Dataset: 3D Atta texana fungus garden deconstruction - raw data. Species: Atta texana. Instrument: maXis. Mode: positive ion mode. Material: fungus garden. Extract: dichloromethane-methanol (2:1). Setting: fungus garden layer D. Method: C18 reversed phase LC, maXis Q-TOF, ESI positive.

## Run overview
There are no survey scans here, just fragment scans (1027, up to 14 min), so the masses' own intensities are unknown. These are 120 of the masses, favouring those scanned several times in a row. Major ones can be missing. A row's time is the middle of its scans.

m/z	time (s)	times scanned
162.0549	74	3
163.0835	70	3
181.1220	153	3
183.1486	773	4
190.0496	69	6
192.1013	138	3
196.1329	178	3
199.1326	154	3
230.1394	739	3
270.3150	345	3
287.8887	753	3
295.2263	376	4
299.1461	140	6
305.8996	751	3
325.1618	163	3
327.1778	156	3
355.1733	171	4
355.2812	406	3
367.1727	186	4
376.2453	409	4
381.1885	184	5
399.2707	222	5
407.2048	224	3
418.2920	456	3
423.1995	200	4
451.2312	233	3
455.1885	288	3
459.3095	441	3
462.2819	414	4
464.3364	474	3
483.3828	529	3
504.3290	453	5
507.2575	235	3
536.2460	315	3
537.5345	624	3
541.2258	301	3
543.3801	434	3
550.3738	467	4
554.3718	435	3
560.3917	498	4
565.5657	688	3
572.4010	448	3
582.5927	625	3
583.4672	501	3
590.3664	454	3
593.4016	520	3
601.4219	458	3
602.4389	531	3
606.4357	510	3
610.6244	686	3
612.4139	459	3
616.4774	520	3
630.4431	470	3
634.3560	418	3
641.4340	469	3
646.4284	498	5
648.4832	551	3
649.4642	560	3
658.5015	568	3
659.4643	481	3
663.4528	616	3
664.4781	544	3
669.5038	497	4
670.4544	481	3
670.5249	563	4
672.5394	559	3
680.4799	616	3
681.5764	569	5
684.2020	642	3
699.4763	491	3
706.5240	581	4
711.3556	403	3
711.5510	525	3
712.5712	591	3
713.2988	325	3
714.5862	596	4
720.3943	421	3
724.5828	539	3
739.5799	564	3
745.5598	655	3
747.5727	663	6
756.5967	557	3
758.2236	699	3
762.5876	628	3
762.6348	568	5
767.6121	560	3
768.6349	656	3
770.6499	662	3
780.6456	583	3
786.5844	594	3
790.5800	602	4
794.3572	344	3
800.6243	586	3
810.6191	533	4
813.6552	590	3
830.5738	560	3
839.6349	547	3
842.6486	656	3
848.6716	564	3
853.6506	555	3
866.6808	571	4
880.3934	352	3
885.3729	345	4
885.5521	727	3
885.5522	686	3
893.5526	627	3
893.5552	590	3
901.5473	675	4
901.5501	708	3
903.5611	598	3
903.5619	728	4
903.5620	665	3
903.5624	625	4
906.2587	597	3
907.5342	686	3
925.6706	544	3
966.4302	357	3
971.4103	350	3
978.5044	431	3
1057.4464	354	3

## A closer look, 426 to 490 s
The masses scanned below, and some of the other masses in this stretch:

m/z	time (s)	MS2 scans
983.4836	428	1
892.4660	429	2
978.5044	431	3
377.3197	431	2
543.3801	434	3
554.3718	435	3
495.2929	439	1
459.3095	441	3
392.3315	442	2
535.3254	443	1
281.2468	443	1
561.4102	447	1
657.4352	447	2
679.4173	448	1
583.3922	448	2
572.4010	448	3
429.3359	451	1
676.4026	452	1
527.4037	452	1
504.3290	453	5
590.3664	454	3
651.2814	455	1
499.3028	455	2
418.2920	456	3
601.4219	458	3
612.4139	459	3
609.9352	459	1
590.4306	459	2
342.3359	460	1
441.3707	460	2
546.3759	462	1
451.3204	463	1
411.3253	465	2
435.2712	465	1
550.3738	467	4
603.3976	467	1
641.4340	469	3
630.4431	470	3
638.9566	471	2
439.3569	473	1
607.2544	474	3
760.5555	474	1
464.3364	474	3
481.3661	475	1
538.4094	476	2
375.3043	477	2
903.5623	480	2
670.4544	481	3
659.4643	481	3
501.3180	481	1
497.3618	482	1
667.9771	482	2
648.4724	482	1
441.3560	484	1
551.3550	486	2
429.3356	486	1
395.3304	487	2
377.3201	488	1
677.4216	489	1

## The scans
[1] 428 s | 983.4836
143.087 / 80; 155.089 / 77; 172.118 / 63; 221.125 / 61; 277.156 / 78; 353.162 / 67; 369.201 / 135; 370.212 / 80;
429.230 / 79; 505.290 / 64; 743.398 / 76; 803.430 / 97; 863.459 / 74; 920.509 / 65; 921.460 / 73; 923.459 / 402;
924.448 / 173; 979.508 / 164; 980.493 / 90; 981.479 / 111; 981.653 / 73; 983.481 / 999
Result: Ion formula probably C47H76NaO20+. This scan alone may not settle the call.

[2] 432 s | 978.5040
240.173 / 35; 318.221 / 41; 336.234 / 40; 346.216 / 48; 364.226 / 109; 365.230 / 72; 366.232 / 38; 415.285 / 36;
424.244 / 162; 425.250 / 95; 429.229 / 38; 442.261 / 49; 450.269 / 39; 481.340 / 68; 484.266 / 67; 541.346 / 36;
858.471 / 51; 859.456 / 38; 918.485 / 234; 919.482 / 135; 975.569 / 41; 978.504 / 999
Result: Neutral losses: C2H4O2 to 918.485.

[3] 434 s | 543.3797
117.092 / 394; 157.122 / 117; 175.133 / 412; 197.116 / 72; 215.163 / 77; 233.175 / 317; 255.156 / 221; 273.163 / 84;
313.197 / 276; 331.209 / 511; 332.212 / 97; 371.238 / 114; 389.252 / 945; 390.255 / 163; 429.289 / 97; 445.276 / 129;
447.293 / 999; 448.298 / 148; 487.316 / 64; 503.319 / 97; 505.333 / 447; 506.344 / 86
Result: Fragments with one fitting formula: 157.122 C9H17O2+, 117.092 C6H13O2+.

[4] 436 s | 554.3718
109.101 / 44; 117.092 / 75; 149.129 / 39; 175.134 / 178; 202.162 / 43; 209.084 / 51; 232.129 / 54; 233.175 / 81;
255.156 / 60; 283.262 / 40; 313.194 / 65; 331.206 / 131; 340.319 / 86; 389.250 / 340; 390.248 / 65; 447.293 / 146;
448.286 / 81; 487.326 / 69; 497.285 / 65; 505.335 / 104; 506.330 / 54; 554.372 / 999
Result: Fragments with one fitting formula: 117.092 C6H13O2+, 109.101 C8H13+.

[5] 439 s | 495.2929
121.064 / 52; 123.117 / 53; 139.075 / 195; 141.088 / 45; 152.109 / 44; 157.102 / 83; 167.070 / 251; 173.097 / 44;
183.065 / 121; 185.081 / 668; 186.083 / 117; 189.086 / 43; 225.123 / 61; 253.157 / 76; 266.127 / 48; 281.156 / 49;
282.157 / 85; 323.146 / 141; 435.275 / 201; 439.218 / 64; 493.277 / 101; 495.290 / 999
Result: Ion formula probably C25H44NaO8+. This scan alone may not settle the call. Confidence 0.72.
Peak assignments: 495.290 = C25H44NaO8+ precursor | 435.275 = C25H39O6+ | 323.146 = C15H24NaO6+ | 185.081 = C9H13O4+ | 183.065 = C9H11O4+ | 173.097 = C12H13O+ | 167.070 = C9H11O3+ | 141.088 = C6H14NaO2+ | 139.075 = C8H11O2+ | 123.117 = C9H15+ | 121.064 = C8H9O+

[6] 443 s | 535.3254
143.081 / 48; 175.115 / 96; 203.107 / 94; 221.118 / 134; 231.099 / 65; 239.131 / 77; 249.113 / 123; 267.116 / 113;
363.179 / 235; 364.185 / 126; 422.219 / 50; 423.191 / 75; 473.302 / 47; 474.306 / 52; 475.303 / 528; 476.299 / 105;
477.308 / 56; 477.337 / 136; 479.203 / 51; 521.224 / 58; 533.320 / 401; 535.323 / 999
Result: Neutral losses: C2H4O2 to 475.303. Fragments with one fitting formula: 143.081 C6H11N2O2+.

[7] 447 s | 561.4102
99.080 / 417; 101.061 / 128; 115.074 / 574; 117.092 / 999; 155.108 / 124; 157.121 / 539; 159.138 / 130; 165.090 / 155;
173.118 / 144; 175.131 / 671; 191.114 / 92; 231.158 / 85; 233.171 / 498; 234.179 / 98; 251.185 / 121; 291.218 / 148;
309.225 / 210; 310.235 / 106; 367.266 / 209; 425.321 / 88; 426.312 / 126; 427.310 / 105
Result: Fragments with one fitting formula: 159.138 C9H19O2+.

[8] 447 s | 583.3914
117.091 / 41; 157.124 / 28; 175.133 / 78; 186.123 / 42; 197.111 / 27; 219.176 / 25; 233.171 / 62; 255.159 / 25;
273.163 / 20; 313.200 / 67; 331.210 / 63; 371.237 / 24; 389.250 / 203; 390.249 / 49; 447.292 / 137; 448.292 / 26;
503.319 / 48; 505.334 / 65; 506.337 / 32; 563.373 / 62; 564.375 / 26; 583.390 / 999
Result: Fragments with one fitting formula: 117.091 C6H13O2+.

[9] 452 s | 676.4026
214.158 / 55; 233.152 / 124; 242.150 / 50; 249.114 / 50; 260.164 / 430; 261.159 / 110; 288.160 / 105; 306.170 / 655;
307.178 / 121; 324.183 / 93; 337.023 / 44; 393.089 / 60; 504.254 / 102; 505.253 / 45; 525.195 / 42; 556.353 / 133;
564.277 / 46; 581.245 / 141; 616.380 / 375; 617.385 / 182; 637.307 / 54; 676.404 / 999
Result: Neutral losses: C2H4O2 to 616.380.

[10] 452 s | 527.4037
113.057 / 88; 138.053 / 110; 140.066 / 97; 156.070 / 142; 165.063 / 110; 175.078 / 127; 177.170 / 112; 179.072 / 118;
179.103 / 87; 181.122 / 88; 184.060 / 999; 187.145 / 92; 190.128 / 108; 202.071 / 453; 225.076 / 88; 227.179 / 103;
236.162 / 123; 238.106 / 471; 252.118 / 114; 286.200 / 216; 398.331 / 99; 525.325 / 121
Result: Unassigned.

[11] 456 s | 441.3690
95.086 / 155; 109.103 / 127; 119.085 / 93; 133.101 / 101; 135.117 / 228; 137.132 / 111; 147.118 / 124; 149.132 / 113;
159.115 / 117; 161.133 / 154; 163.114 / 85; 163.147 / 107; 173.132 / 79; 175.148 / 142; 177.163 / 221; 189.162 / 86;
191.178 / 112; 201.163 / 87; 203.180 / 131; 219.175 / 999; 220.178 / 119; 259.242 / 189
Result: C30H49O2+; most likely C30H48O2 as [M+H]+. No structure assigned. Confidence 0.96.
Peak assignments: 259.242 = C19H31+ | 219.175 = C15H23O+ | 203.180 = C15H23+ | 201.163 = C15H21+ | 191.178 = C14H23+ | 177.163 = C13H21+ | 175.148 = C13H19+ | 173.132 = C13H17+ | 161.133 = C12H17+ | 149.132 = C11H17+ | 137.132 = C10H17+ | 135.117 = C10H15+ | 133.101 = C10H13+ | 119.085 = C9H11+ | 95.086 = C7H11+

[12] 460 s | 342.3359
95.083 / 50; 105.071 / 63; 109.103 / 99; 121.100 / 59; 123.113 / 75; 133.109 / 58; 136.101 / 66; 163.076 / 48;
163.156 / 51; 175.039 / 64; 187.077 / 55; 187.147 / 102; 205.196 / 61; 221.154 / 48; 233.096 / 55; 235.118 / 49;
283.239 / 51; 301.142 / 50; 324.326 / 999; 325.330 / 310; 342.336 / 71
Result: The ion is C21H44NO2+. Confidence 0.98.
Peak assignments: 342.336 = C21H44NO2+ precursor | 324.326 = C21H42NO+ (loss of H2O)

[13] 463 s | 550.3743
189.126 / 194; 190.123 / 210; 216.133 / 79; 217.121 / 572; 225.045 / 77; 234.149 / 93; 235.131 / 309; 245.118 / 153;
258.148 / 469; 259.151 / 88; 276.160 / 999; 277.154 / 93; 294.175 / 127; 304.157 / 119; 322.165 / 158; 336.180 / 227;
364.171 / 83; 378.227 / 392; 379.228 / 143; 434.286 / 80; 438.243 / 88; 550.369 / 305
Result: Ion formula probably C31H52NO7+. This scan alone may not settle the call. Confidence 0.77.
Peak assignments: 550.369 = C31H52NO7+ precursor | 378.227 = C21H32NO5+ | 336.180 = C18H26NO5+ | 322.165 = C17H24NO5+ | 276.160 = C16H22NO3+ | 258.148 = C16H20NO2+ | 245.118 = C15H17O3+ | 234.149 = C14H20NO2+ | 217.121 = C14H17O2+ | 190.123 = C12H16NO+

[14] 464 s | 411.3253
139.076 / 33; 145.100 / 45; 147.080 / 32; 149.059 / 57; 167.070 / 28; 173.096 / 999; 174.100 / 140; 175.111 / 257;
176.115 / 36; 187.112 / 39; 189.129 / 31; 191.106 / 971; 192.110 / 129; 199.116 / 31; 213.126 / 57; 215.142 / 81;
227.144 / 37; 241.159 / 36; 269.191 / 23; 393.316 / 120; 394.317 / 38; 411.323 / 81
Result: The ion is C28H43O2+. Confidence 1.00. Likely class: Steroids and steroid derivatives.
Peak assignments: 411.323 = C28H43O2+ precursor | 393.316 = C28H41O+ (loss of H2O) | 215.142 = C15H19O+ | 213.126 = C15H17O+ | 191.106 = C12H15O2+ | 175.111 = C12H15O+ | 173.096 = C12H13O+ | 149.059 = C9H9O2+

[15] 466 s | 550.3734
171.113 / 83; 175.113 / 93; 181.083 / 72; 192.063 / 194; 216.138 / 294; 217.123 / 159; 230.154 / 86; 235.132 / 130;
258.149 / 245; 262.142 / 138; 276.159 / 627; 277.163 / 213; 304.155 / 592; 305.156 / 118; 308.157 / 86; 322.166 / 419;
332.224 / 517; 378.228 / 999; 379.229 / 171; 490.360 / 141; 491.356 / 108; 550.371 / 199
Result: Ion formula probably C31H52NO7+. This scan alone may not settle the call. Confidence 0.78.
Peak assignments: 550.371 = C31H52NO7+ precursor | 378.228 = C21H32NO5+ | 322.166 = C17H24NO5+ | 304.155 = C17H22NO4+ | 276.159 = C16H22NO3+ | 258.149 = C16H20NO2+ | 235.132 = C14H19O3+ | 230.154 = C15H20NO+ | 217.123 = C14H17O2+ | 216.138 = C14H18NO+

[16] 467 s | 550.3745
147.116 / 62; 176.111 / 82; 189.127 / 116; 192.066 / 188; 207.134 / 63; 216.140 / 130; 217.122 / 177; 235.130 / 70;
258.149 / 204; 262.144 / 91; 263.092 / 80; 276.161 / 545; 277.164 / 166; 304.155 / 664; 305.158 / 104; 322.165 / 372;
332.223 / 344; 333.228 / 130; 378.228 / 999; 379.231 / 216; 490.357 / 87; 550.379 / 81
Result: Ion formula probably C31H52NO7+. This scan alone may not settle the call. Confidence 0.77.
Peak assignments: 550.379 = C31H52NO7+ precursor | 378.228 = C21H32NO5+ | 332.223 = C20H30NO3+ | 322.165 = C17H24NO5+ | 304.155 = C17H22NO4+ | 263.092 = C14H15O5+ | 262.144 = C15H20NO3+ | 258.149 = C16H20NO2+ | 217.122 = C14H17O2+ | 192.066 = C10H10NO3+ | 189.127 = C13H17O+ | 147.116 = C11H15+

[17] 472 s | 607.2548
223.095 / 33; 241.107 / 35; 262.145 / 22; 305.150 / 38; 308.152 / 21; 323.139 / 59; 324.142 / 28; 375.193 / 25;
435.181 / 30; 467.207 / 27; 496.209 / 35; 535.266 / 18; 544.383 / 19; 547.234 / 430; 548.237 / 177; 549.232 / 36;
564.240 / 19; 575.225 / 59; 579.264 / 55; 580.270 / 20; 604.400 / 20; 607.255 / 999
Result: Ion formula probably C35H35N4O6+. This scan alone may not settle the call. Confidence 0.71.
Peak assignments: 607.255 = C35H35N4O6+ precursor | 547.234 = C33H31N4O4+ (loss of C2H4O2) | 467.207 = C28H27N4O3+ | 323.139 = C19H19N2O3+ | 305.150 = C16H21N2O4+ | 262.145 = C15H20NO3+

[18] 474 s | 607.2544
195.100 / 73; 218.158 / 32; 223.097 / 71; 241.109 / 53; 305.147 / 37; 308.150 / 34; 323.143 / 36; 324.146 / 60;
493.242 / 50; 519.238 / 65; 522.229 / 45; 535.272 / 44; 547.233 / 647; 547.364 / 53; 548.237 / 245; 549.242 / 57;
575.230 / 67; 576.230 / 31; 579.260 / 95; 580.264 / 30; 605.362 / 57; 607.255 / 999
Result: Ion formula probably C35H35N4O6+. Confidence 0.58.
Peak assignments: 607.255 = C35H35N4O6+ precursor | 579.260 = C34H35N4O5+ (loss of CO) | 575.230 = C34H31N4O5+ (loss of CH4O) | 547.233 = C33H31N4O4+ (loss of C2H4O2) | 535.272 = C33H35N4O3+ (loss of C2O3) | 522.229 = C33H32NO5+ (loss of C2H3N3O) | 519.238 = C32H31N4O3+ (loss of C3H4O3) | 324.146 = C16H22NO6+ | 323.143 = C24H19O+ | 308.150 = C16H22NO5+ | 305.147 = C11H21N4O6+ | 241.109 = C13H13N4O+ | 195.100 = C9H13N3O2+•

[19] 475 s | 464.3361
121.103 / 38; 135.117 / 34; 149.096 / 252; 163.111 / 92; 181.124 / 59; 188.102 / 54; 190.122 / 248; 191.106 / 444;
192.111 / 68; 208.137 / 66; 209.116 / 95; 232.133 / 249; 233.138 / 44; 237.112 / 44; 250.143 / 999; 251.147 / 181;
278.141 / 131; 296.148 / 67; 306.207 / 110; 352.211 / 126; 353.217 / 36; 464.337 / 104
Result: The ion is C27H46NO5+. Confidence 0.92.
Peak assignments: 464.337 = C27H46NO5+ precursor | 352.211 = C19H30NO5+ | 306.207 = C18H28NO3+ | 296.148 = C15H22NO5+ | 250.143 = C14H20NO3+ | 237.112 = C13H17O4+ | 232.133 = C14H18NO2+ | 191.106 = C12H15O2+ | 190.122 = C12H16NO+ | 163.111 = C11H15O+ | 149.096 = C10H13O+

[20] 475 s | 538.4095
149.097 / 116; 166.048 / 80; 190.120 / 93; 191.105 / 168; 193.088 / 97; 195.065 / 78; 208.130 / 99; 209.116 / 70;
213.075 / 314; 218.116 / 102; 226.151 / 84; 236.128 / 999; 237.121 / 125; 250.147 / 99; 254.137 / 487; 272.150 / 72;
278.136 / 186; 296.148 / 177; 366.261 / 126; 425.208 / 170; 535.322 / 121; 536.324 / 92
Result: Ion formula probably C31H56NO6+. This ion alone may not settle the call. Confidence 0.73.
Peak assignments: 296.148 = C15H22NO5+ | 272.150 = C13H22NO5+ | 236.128 = C13H18NO3+ | 213.075 = C10H13O5+ | 209.116 = C12H17O3+ | 195.065 = C10H11O4+ | 149.097 = C10H13O+

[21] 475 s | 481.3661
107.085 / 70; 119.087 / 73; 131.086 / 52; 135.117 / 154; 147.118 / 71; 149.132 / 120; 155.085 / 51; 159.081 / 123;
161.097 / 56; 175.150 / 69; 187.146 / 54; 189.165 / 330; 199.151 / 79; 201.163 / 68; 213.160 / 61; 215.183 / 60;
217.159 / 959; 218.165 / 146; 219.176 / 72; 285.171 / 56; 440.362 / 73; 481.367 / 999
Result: The ion is C32H49O3+. Confidence 0.93.
Peak assignments: 481.367 = C32H49O3+ precursor | 217.159 = C15H21O+ | 201.163 = C15H21+ | 159.081 = C11H11O+ | 155.085 = C12H11+ | 149.132 = C11H17+ | 147.118 = C11H15+ | 135.117 = C10H15+ | 131.086 = C10H11+ | 107.085 = C8H11+

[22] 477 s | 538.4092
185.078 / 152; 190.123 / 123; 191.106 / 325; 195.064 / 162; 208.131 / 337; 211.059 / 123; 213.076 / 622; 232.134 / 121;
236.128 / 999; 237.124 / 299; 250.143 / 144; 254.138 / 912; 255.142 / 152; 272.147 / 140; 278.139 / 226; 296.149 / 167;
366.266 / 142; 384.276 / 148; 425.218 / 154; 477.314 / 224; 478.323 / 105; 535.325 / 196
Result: Ion formula probably C31H56NO6+. This ion alone may not settle the call. Confidence 0.80.
Peak assignments: 384.276 = C21H38NO5+ | 296.149 = C15H22NO5+ | 278.139 = C15H20NO4+ | 254.138 = C13H20NO4+ | 250.143 = C14H20NO3+ | 236.128 = C13H18NO3+ | 213.076 = C10H13O5+ | 191.106 = C12H15O2+ | 190.123 = C12H16NO+

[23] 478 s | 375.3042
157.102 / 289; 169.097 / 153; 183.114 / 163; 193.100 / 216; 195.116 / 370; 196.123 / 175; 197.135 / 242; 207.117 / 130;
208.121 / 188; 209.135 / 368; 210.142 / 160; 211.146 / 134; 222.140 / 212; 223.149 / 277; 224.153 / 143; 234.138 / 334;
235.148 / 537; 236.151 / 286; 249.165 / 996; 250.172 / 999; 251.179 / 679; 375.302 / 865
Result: Ion formula probably C28H39+. This scan alone may not settle the call.

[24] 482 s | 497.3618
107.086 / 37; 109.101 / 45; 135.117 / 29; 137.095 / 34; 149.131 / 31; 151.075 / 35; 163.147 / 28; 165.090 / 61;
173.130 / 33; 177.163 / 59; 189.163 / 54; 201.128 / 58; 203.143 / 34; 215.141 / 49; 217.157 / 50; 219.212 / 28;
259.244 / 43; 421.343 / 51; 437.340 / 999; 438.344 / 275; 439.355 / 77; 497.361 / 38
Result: The ion is C32H49O4+. Confidence 0.98.
Peak assignments: 497.361 = C32H49O4+ precursor | 439.355 = C30H47O2+ (loss of C2H2O2) | 437.340 = C30H45O2+ (loss of C2H4O2) | 201.128 = C14H17O+ | 177.163 = C13H21+ | 165.090 = C10H13O2+ | 109.101 = C8H13+

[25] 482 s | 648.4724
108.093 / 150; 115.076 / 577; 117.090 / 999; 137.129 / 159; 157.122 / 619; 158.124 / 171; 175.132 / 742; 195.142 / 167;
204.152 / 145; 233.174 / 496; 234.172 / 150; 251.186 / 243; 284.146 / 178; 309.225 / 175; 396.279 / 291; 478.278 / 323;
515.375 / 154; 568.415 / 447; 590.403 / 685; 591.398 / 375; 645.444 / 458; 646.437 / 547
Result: Fragments with one fitting formula: 157.122 C9H17O2+, 115.076 C6H11O2+.

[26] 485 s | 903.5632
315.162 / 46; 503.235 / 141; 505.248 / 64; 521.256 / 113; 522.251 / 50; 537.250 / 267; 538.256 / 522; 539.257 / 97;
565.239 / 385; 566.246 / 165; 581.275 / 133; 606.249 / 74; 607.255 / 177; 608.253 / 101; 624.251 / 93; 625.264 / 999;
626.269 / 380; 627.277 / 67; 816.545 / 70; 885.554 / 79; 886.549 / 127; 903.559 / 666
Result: Ion formula probably C55H75N4O7+. This spectrum alone may not be enough to confirm it. Confidence 0.66.
Structure candidates for C55H74N4O7 [M+H]+, most likely first: C=Cc1c(C)c2cc3nc(c4c5nc(cc6[nH]c(cc1[nH]2)c(C)c6CC)C(C)=C5C(=O)OC4(O)C(=O)OC)C(CCC(=O)OCC=C(C)CCCC(C)CCCC(C)CCCC(C)C)C3C 11% | other 89%
Peak assignments: 885.554 = C55H73N4O6+ (loss of H2O) | 625.264 = C35H37N4O7+ | 608.253 = C36H36N2O7+• | 607.255 = C35H35N4O6+ | 606.249 = C37H36NO7+ | 581.275 = C34H37N4O5+ | 537.250 = C32H33N4O4+ | 521.256 = C32H33N4O3+ | 505.248 = C33H33N2O3+ | 503.235 = C33H31N2O3+

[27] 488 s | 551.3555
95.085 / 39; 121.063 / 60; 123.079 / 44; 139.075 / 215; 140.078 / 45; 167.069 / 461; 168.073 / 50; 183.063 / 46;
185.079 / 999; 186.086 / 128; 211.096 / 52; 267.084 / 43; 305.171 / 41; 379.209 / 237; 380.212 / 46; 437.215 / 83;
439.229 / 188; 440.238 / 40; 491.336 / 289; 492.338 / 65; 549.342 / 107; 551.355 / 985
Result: C29H52NaO8+; most likely C29H52O8 as [M+Na]+. No structure assigned. Confidence 0.83.
Peak assignments: 551.355 = C29H52NaO8+ precursor | 439.229 = C21H36NaO8+ | 437.215 = C21H34NaO8+ | 379.209 = C19H32NaO6+ | 305.171 = C16H26NaO4+ | 267.084 = C11H16NaO6+ | 211.096 = C11H15O4+ | 183.063 = C7H12NaO4+ | 167.069 = C7H12NaO3+ | 139.075 = C8H11O2+ | 121.063 = C6H10NaO+

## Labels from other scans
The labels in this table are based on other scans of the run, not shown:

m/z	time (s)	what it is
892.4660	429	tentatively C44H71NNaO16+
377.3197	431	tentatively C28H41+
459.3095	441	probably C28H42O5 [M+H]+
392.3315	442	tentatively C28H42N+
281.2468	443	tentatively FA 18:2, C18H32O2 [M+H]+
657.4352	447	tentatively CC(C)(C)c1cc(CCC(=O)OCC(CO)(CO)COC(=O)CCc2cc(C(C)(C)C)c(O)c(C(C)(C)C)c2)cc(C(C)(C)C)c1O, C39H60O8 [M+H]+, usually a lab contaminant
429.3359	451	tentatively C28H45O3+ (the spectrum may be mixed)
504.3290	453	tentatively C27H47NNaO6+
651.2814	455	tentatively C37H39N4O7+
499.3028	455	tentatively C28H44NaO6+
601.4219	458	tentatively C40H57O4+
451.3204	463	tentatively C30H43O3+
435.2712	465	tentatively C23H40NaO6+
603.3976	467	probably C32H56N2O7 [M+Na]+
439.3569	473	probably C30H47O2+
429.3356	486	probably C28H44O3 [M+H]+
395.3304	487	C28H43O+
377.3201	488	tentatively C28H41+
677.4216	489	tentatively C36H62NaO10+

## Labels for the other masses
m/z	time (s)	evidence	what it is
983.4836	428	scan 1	tentatively C47H76NaO20+
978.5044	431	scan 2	unknown
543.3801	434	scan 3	unknown
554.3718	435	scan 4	unknown
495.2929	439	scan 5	tentatively C25H44NaO8+
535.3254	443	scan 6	unknown
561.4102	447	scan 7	unknown
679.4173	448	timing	probably [M+Na]+ of the molecule that gives 657.4352 (C39H60O8), usually a lab contaminant
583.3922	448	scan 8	unknown
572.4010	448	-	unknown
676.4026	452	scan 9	unknown
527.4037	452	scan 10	unknown
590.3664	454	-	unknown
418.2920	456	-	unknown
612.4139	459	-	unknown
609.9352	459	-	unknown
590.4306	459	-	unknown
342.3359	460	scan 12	C21H44NO2+
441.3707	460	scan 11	probably C30H48O2 [M+H]+
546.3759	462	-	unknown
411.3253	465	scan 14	C28H43O2+
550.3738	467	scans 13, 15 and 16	tentatively C31H52NO7+
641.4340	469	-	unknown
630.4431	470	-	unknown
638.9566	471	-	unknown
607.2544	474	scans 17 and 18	tentatively C35H35N4O6+
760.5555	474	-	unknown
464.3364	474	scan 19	C27H46NO5+
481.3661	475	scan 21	C32H49O3+
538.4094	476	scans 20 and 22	tentatively C31H56NO6+
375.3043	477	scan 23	tentatively C28H39+
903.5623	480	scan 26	tentatively C55H75N4O7+
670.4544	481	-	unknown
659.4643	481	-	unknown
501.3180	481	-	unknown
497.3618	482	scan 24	C32H49O4+
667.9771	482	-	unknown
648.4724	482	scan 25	unknown
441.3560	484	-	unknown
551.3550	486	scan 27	probably C29H52O8 [M+Na]+

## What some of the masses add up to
- At 447 s, 2 masses probably come from one molecule, tentatively CC(C)(C)c1cc(CCC(=O)OCC(CO)(CO)COC(=O)CCc2cc(C(C)(C)C)c(O)c(C(C)(C)C)c2)cc(C(C)(C)C)c1O (C39H60O8), usually a lab contaminant: 657.4352 [M+H]+ and 679.4173 [M+Na]+.